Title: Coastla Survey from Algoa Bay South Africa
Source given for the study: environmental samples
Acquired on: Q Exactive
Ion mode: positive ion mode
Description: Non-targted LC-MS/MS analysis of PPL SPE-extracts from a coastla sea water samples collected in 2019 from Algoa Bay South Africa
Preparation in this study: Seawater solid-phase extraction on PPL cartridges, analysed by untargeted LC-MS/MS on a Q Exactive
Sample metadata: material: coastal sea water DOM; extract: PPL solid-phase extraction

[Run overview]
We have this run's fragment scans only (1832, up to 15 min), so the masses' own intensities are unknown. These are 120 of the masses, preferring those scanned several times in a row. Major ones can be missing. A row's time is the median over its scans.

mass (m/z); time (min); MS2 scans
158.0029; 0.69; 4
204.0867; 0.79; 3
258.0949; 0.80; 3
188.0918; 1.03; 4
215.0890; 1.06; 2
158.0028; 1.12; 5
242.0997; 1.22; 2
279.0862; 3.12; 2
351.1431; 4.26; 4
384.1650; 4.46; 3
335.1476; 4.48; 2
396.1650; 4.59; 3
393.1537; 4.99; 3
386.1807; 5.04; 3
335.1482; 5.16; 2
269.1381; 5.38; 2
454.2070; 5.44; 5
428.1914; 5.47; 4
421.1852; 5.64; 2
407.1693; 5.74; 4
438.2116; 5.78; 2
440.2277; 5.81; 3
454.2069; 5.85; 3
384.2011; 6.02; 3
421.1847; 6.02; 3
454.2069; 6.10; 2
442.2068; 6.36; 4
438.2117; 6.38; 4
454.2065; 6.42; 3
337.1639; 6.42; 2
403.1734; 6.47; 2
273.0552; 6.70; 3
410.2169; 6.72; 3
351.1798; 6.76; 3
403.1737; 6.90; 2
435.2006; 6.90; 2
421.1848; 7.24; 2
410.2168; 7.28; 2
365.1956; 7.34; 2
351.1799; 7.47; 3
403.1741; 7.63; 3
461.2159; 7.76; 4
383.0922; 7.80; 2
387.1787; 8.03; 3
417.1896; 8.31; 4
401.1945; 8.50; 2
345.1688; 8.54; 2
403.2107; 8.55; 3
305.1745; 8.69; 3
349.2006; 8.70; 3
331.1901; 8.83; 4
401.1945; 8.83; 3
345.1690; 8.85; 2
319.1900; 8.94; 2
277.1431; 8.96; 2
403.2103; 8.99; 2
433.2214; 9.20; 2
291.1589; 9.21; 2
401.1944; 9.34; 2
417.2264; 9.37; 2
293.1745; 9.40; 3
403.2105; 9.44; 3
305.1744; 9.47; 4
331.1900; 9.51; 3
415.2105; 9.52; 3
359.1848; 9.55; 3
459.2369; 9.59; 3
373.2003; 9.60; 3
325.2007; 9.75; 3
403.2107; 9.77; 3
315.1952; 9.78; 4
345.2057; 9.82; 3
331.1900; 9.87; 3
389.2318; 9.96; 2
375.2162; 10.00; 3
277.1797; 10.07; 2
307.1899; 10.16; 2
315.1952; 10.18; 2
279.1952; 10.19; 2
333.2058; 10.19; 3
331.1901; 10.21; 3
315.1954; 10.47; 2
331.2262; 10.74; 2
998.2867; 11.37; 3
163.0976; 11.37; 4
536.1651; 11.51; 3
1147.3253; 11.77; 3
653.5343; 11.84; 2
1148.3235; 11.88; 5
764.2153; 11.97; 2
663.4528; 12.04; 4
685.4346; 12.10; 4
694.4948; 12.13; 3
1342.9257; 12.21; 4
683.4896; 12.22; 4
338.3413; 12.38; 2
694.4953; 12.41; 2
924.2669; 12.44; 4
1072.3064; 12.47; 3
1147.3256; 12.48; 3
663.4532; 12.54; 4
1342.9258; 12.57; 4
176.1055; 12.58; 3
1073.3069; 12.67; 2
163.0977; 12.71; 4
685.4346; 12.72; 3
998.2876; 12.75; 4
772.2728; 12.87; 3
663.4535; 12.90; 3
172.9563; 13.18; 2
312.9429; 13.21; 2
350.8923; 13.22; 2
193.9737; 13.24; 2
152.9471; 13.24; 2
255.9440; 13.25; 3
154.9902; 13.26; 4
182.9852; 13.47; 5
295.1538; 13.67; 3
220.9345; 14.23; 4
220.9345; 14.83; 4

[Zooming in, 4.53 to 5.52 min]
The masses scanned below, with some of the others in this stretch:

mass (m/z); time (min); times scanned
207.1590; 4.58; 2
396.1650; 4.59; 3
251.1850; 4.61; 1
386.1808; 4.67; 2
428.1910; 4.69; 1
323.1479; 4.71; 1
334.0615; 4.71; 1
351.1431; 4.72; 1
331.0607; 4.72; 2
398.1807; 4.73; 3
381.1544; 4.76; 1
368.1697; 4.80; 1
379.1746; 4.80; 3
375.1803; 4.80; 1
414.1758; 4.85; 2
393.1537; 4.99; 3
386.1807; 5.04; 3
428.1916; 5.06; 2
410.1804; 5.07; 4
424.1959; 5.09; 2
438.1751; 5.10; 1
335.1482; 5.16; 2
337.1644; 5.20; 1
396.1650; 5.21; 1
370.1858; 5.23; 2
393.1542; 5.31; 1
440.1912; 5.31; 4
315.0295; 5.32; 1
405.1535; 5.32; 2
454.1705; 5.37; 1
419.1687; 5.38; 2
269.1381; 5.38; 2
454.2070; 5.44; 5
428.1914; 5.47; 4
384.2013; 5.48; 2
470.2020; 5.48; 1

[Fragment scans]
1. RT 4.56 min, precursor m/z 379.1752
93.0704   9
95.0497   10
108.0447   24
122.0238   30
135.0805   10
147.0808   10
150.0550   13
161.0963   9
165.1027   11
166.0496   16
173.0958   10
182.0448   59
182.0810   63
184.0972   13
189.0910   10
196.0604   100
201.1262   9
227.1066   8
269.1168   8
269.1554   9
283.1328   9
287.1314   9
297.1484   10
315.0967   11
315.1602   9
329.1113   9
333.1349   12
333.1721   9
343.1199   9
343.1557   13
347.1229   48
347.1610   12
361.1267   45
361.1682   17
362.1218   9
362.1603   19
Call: The ion is C20H27O7+. This scan alone may not settle the call. Much of the strong signal is not assigned to this ion.

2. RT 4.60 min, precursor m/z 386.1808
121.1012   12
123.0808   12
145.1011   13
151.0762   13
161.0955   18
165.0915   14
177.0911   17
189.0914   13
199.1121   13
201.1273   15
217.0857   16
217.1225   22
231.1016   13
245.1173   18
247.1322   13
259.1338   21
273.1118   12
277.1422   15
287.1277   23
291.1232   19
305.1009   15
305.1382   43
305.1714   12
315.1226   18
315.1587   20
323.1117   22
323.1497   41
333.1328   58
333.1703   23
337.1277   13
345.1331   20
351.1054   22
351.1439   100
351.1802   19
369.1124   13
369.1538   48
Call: Ion C18H28NO8+, likely [M+NH4]+ of C18H24O8; structure open. Estimated probability 0.95.
Peaks:
  123.0808 = C8H11O+
  151.0762 = C9H11O2+
  161.0955 = C11H13O+
  165.0915 = C10H13O2+
  177.0911 = C11H13O2+
  189.0914 = C12H13O2+
  199.1121 = C14H15O+
  201.1273 = C14H17O+
  217.1225 = C14H17O2+
  245.1173 = C15H17O3+
  259.1338 = C16H19O3+
  273.1118 = C16H17O4+
  287.1277 = C17H19O4+
  291.1232 = C16H19O5+
  305.1382 = C17H21O5+
  315.1226 = C18H19O5+
  323.1497 = C17H23O6+ (loss of CH5NO2)
  333.1328 = C18H21O6+ (loss of 2 H2O + NH3)
  337.1277 = C17H21O7+
  351.1439 = C18H23O7+ (loss of H2O + NH3)
  369.1538 = C18H25O8+ (loss of NH3)

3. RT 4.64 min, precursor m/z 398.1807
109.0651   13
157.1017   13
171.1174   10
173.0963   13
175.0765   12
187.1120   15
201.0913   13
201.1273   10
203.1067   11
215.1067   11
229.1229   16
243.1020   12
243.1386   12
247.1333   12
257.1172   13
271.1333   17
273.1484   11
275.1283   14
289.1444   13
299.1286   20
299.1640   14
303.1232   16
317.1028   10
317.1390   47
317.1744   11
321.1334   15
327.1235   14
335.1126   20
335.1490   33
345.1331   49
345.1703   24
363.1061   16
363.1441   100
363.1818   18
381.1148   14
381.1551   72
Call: Ion C19H28NO8+, likely [M+NH4]+ of C19H24O8; structure open. Estimated probability 0.97.
Peaks:
  109.0651 = C7H9O+
  157.1017 = C12H13+
  171.1174 = C13H15+
  173.0963 = C12H13O+
  175.0765 = C11H11O2+
  187.1120 = C13H15O+
  201.0913 = C13H13O2+
  201.1273 = C14H17O+
  203.1067 = C13H15O2+
  215.1067 = C14H15O2+
  229.1229 = C15H17O2+
  243.1386 = C16H19O2+
  247.1333 = C15H19O3+
  257.1172 = C16H17O3+
  271.1333 = C17H19O3+
  273.1484 = C17H21O3+
  275.1283 = C16H19O4+
  289.1444 = C17H21O4+
  299.1286 = C18H19O4+
  303.1232 = C17H19O5+
  317.1028 = C17H17O6+
  317.1390 = C18H21O5+
  321.1334 = C17H21O6+ (loss of C2H7NO2)
  327.1235 = C19H19O5+
  335.1126 = C17H19O7+
  335.1490 = C18H23O6+ (loss of CH5NO2)
  345.1331 = C19H21O6+ (loss of 2 H2O + NH3)
  363.1441 = C19H23O7+ (loss of H2O + NH3)
  381.1551 = C19H25O8+ (loss of NH3)

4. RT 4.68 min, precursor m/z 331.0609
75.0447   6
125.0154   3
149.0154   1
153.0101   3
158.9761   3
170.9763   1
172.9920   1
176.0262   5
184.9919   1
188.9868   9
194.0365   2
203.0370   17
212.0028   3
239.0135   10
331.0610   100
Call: Ion C14H17Cl2N2O3+, likely [M+H]+ of C14H16Cl2N2O3; structure open. Estimated probability 0.90. Class: Benzene and substituted derivatives.
Candidates for C14H16Cl2N2O3 [M+H]+, with the chance of each:
  OCC(O)COC(Cn1ccnc1)c1ccc(Cl)cc1Cl (0.51)
  none of these (0.49)
Peaks:
  75.0447 = C3H7O2+
  125.0154 = C7H6Cl+
  149.0154 = C9H6Cl+
  153.0101 = C8H6ClO+
  158.9761 = C7H5Cl2+
  170.9763 = C8H5Cl2+
  172.9920 = C8H7Cl2+
  176.0262 = C10H7ClN+
  184.9919 = C9H7Cl2+
  188.9868 = C8H7Cl2O+
  194.0365 = C10H9ClNO+
  203.0370 = C11H8ClN2+
  212.0028 = C10H8Cl2N+
  239.0135 = C11H9Cl2N2+ (loss of C3H8O3)
  331.0610 = C14H17Cl2N2O3+ (precursor)

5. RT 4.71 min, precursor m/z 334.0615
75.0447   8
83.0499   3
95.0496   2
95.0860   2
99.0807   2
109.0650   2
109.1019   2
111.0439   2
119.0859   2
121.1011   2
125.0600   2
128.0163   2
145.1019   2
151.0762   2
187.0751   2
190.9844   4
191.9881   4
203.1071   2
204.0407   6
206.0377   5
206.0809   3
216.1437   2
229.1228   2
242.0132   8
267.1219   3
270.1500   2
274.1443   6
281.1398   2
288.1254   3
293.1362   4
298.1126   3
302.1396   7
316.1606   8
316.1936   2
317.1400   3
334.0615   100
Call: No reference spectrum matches. No formula scored well. Low-mass fragments fit 125.0600 C7H9O2+, 119.0859 C9H11+, 111.0439 C6H7O2+, 109.1019 C8H13+, 109.0650 C7H9O+, 99.0807 C6H11O+, 95.0860 C7H11+, 95.0496 C6H7O+, 75.0447 C3H7O2+.

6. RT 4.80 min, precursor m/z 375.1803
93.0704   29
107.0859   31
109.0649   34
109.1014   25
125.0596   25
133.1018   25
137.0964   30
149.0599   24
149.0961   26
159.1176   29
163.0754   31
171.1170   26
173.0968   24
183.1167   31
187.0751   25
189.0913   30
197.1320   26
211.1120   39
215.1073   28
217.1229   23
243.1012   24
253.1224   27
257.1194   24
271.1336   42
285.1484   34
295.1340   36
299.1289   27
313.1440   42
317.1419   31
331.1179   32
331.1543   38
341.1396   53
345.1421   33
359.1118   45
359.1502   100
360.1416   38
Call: Best ion formula, uncertain: C21H27O6+. Estimated probability 0.59.
Peaks:
  93.0704 = C7H9+
  107.0859 = C8H11+
  109.0649 = C7H9O+
  109.1014 = C8H13+
  125.0596 = C7H9O2+
  137.0964 = C9H13O+
  149.0599 = C9H9O2+
  149.0961 = C10H13O+
  163.0754 = C10H11O2+
  171.1170 = C13H15+
  173.0968 = C12H13O+
  183.1167 = C14H15+
  187.0751 = C12H11O2+
  189.0913 = C12H13O2+
  197.1320 = C15H17+
  211.1120 = C15H15O+
  215.1073 = C14H15O2+
  217.1229 = C14H17O2+
  243.1012 = C15H15O3+
  253.1224 = C17H17O2+
  271.1336 = C17H19O3+
  285.1484 = C18H21O3+ (loss of C3H6O3)
  295.1340 = C19H19O3+
  299.1289 = C18H19O4+ (loss of C3H8O2)
  313.1440 = C19H21O4+ (loss of C2H6O2)
  331.1179 = C18H19O6+ (loss of C3H8)
  331.1543 = C19H23O5+ (loss of C2H4O)
  341.1396 = C20H21O5+
  359.1502 = C20H23O6+ (loss of CH4)

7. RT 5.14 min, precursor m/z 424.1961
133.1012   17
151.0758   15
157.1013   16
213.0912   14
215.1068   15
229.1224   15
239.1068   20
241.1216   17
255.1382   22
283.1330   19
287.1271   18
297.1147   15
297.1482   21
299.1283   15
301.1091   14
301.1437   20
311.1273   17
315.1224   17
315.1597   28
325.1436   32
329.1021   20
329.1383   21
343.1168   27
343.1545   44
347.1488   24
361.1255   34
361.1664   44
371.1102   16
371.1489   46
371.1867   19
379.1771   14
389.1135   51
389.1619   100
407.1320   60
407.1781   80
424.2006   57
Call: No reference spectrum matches. No formula scored well. Low-mass fragments fit 157.1013 C12H13+, 151.0758 C9H11O2+.

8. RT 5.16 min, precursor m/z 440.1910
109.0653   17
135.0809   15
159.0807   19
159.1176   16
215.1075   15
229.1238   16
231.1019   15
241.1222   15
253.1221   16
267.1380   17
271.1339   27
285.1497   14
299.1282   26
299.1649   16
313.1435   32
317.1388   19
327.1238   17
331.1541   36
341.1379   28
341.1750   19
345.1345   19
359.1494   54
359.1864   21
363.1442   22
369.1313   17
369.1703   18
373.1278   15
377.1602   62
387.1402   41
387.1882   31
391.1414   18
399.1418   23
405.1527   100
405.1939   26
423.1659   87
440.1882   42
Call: The ion is C21H30NO9+. Estimated probability 1.00.
Peaks:
  109.0653 = C7H9O+
  159.0807 = C11H11O+
  215.1075 = C14H15O2+
  231.1019 = C14H15O3+
  241.1222 = C16H17O2+
  267.1380 = C18H19O2+
  271.1339 = C17H19O3+
  285.1497 = C18H21O3+
  299.1282 = C18H19O4+
  299.1649 = C19H23O3+
  313.1435 = C19H21O4+
  317.1388 = C18H21O5+
  327.1238 = C19H19O5+
  331.1541 = C19H23O5+
  341.1379 = C20H21O5+
  345.1345 = C19H21O6+
  359.1494 = C20H23O6+
  363.1442 = C19H23O7+ (loss of C2H7NO2)
  373.1278 = C20H21O7+
  377.1602 = C20H25O7+ (loss of CH5NO2)
  387.1882 = C18H29NO8+•
  423.1659 = C21H27O9+ (loss of NH3)
  440.1882 = C21H30NO9+ (precursor)

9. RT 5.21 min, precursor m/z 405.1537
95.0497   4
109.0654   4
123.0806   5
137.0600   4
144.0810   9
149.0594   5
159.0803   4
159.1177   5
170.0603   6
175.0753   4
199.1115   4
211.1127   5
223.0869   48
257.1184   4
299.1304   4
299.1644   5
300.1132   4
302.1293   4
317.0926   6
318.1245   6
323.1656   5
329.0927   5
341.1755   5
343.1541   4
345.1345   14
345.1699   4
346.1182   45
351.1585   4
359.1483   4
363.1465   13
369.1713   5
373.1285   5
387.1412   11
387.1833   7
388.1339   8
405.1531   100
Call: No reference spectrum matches. No formula scored well. Precursor loses CH4O to 373.1285, C2H4O2 to 345.1345. Low-mass fragments fit 144.0810 C10H10N+, 137.0600 C8H9O2+, 123.0806 C8H11O+, 109.0654 C7H9O+, 95.0497 C6H7O+.

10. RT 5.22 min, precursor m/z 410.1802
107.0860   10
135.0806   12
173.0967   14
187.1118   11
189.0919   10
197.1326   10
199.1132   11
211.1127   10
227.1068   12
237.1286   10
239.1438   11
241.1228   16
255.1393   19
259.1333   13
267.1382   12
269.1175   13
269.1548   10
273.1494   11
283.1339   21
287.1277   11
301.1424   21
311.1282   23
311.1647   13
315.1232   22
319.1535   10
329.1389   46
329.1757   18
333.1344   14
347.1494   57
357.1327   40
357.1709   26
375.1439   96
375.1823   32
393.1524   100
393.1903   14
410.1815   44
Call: Ion C20H28NO8+, likely [M+NH4]+ of C20H24O8; structure open. Estimated probability 0.92.
Peaks:
  107.0860 = C8H11+
  173.0967 = C12H13O+
  187.1118 = C13H15O+
  189.0919 = C12H13O2+
  197.1326 = C15H17+
  211.1127 = C15H15O+
  227.1068 = C15H15O2+
  237.1286 = C17H17O+
  239.1438 = C17H19O+
  241.1228 = C16H17O2+
  255.1393 = C17H19O2+
  259.1333 = C16H19O3+
  267.1382 = C18H19O2+
  269.1175 = C17H17O3+
  269.1548 = C18H21O2+
  273.1494 = C17H21O3+
  283.1339 = C18H19O3+
  287.1277 = C17H19O4+
  311.1282 = C19H19O4+
  315.1232 = C18H19O5+
  319.1535 = C18H23O5+ (loss of C2H5NO3)
  329.1389 = C19H21O5+
  333.1344 = C18H21O6+ (loss of C2H7NO2)
  347.1494 = C19H23O6+ (loss of CH5NO2)
  357.1327 = C20H21O6+ (loss of 2 H2O + NH3)
  375.1439 = C20H23O7+ (loss of H2O + NH3)
  410.1815 = C20H28NO8+ (precursor)

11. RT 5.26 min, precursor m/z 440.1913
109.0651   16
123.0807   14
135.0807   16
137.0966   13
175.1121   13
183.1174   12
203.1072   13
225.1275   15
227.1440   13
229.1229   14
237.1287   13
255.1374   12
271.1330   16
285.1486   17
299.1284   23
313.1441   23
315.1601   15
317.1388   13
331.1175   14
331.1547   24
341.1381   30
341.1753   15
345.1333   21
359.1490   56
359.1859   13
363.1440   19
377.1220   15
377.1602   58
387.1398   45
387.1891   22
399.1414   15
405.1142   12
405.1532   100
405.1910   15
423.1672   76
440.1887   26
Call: The ion is C21H30NO9+. Estimated probability 1.00.
Peaks:
  109.0651 = C7H9O+
  123.0807 = C8H11O+
  137.0966 = C9H13O+
  175.1121 = C12H15O+
  183.1174 = C14H15+
  203.1072 = C13H15O2+
  225.1275 = C16H17O+
  227.1440 = C16H19O+
  229.1229 = C15H17O2+
  237.1287 = C17H17O+
  255.1374 = C17H19O2+
  271.1330 = C17H19O3+
  285.1486 = C18H21O3+
  299.1284 = C18H19O4+
  313.1441 = C19H21O4+
  315.1601 = C19H23O4+
  317.1388 = C18H21O5+
  331.1175 = C18H19O6+
  331.1547 = C19H23O5+
  341.1381 = C20H21O5+
  345.1333 = C19H21O6+
  359.1490 = C20H23O6+
  363.1440 = C19H23O7+ (loss of C2H7NO2)
  377.1602 = C20H25O7+ (loss of CH5NO2)
  387.1891 = C18H29NO8+•
  423.1672 = C21H27O9+ (loss of NH3)
  440.1887 = C21H30NO9+ (precursor)

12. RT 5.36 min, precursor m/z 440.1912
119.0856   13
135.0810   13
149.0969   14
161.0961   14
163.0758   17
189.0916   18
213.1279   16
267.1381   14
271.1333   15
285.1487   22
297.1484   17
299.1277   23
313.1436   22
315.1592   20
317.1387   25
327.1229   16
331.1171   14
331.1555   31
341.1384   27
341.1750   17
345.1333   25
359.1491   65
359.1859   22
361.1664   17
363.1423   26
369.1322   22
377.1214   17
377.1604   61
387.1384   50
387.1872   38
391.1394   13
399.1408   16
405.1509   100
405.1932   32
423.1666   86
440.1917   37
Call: Ion C21H30NO9+, likely [M+NH4]+ of C21H26O9; structure open. Estimated probability 0.94.
Peaks:
  119.0856 = C9H11+
  149.0969 = C10H13O+
  161.0961 = C11H13O+
  163.0758 = C10H11O2+
  189.0916 = C12H13O2+
  213.1279 = C15H17O+
  267.1381 = C18H19O2+
  271.1333 = C17H19O3+
  285.1487 = C18H21O3+
  297.1484 = C19H21O3+
  299.1277 = C18H19O4+
  313.1436 = C19H21O4+
  315.1592 = C19H23O4+
  317.1387 = C18H21O5+
  327.1229 = C19H19O5+
  331.1171 = C18H19O6+
  331.1555 = C19H23O5+
  341.1384 = C20H21O5+
  345.1333 = C19H21O6+
  359.1491 = C20H23O6+
  361.1664 = C20H25O6+ (loss of CH5NO3)
  377.1604 = C20H25O7+ (loss of CH5NO2)
  391.1394 = C20H23O8+
  423.1666 = C21H27O9+ (loss of NH3)
  440.1917 = C21H30NO9+ (precursor)

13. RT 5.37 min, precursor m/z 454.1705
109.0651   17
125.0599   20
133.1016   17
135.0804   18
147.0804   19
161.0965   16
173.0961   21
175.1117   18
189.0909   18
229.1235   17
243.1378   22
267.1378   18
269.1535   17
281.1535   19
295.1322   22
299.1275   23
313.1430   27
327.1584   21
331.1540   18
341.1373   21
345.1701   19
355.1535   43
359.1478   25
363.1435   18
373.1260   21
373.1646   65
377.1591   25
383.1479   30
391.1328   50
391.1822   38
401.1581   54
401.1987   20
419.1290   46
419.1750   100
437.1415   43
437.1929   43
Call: Best ion formula, uncertain: C21H28NO10+.

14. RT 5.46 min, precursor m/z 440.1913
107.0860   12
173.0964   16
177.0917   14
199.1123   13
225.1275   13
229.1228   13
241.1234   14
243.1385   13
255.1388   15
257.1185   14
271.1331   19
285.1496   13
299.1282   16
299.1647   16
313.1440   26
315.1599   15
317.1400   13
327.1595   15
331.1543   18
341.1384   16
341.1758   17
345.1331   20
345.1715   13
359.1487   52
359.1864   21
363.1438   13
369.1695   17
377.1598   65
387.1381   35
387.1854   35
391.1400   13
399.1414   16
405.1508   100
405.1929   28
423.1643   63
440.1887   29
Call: Ion C21H30NO9+, likely [M+NH4]+ of C21H26O9; structure open. Estimated probability 0.95.
Peaks:
  107.0860 = C8H11+
  173.0964 = C12H13O+
  177.0917 = C11H13O2+
  199.1123 = C14H15O+
  225.1275 = C16H17O+
  229.1228 = C15H17O2+
  241.1234 = C16H17O2+
  243.1385 = C16H19O2+
  255.1388 = C17H19O2+
  257.1185 = C16H17O3+
  271.1331 = C17H19O3+
  285.1496 = C18H21O3+
  299.1282 = C18H19O4+
  299.1647 = C19H23O3+
  313.1440 = C19H21O4+
  315.1599 = C19H23O4+
  317.1400 = C18H21O5+
  327.1595 = C20H23O4+
  331.1543 = C19H23O5+
  341.1384 = C20H21O5+
  345.1331 = C19H21O6+
  345.1715 = C20H25O5+ (loss of CH5NO4)
  359.1487 = C20H23O6+
  363.1438 = C19H23O7+ (loss of C2H7NO2)
  377.1598 = C20H25O7+ (loss of CH5NO2)
  391.1400 = C20H23O8+
  423.1643 = C21H27O9+ (loss of NH3)
  440.1887 = C21H30NO9+ (precursor)

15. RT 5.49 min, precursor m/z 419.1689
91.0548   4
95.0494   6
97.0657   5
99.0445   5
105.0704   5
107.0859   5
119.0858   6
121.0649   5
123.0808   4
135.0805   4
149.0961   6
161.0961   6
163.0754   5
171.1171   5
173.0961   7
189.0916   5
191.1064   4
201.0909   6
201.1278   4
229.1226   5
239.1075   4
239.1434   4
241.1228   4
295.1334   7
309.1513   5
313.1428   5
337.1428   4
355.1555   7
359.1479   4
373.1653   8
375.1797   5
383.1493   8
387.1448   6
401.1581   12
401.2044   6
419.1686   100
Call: Best ion formula, uncertain: C22H27O8+. This scan alone may not settle the call. Estimated probability 0.79.
Peaks:
  91.0548 = C7H7+
  95.0494 = C6H7O+
  97.0657 = C6H9O+
  99.0445 = C5H7O2+
  105.0704 = C8H9+
  107.0859 = C8H11+
  119.0858 = C9H11+
  121.0649 = C8H9O+
  123.0808 = C8H11O+
  149.0961 = C10H13O+
  161.0961 = C11H13O+
  163.0754 = C10H11O2+
  171.1171 = C13H15+
  173.0961 = C12H13O+
  189.0916 = C12H13O2+
  191.1064 = C12H15O2+
  201.0909 = C13H13O2+
  201.1278 = C14H17O+
  229.1226 = C15H17O2+
  239.1075 = C16H15O2+
  239.1434 = C17H19O+
  241.1228 = C16H17O2+
  295.1334 = C19H19O3+
  313.1428 = C19H21O4+
  337.1428 = C21H21O4+
  355.1555 = C21H23O5+ (loss of CH2O2 + H2O)
  373.1653 = C21H25O6+ (loss of CH2O2)
  375.1797 = C21H27O6+ (loss of CO2)
  383.1493 = C22H23O6+ (loss of 2 H2O)
  387.1448 = C21H23O7+ (loss of CH4O)
  419.1686 = C22H27O8+ (precursor)

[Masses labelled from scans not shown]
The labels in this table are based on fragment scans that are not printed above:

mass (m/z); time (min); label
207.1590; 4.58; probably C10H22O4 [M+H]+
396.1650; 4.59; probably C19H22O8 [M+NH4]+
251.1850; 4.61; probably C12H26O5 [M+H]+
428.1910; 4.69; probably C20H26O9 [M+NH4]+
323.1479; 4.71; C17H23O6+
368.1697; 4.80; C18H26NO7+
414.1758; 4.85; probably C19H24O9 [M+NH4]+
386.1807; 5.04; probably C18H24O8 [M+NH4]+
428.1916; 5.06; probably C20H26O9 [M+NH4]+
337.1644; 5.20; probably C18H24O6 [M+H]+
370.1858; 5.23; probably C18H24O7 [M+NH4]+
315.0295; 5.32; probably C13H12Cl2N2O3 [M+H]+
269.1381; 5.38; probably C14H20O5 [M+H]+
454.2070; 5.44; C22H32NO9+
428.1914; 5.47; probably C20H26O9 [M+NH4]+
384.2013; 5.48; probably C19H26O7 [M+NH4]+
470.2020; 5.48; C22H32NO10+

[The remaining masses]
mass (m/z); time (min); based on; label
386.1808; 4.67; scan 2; probably C18H24O8 [M+NH4]+
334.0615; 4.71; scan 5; unlabelled
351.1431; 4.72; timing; probably [M+H-H2O]+ of the molecule that gives 386.1808 (C18H24O8)
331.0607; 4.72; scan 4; probably C14H16Cl2N2O3 [M+H]+
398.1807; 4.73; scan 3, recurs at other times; probably C19H24O8 [M+NH4]+ (perhaps background, or a peak's tail)
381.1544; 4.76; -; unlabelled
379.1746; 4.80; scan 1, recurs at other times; probably C20H27O7+ (the spectrum may be mixed) (perhaps background, or a peak's tail)
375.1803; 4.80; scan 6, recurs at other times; tentatively C21H27O6+ (perhaps background, or a peak's tail)
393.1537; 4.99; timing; probably [M+H-H2O]+ of the molecule that gives 428.1916 (C20H26O9)
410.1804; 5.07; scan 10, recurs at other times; probably C20H24O8 [M+NH4]+ (perhaps background, or a peak's tail)
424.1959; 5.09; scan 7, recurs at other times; unlabelled (perhaps background, or a peak's tail)
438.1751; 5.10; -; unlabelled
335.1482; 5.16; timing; probably [M+H-H2O]+ of the molecule that gives 370.1858 (C18H24O7)
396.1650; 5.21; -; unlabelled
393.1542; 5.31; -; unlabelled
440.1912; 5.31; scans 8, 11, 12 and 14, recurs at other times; probably C21H26O9 [M+NH4]+ (perhaps background, or a peak's tail)
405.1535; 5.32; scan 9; unlabelled
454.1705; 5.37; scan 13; tentatively C21H28NO10+
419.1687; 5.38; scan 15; tentatively C22H27O8+

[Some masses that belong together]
- At 4.67 min, 2 masses probably come from one molecule, C18H24O8: 386.1808 [M+NH4]+ and 351.1431 [M+H-H2O]+.
- At 5.06 min, 2 masses probably come from one molecule, C20H26O9: 428.1916 [M+NH4]+ and 393.1537 [M+H-H2O]+.
- At 5.23 min, 2 masses probably come from one molecule, C18H24O7: 370.1858 [M+NH4]+ and 335.1482 [M+H-H2O]+.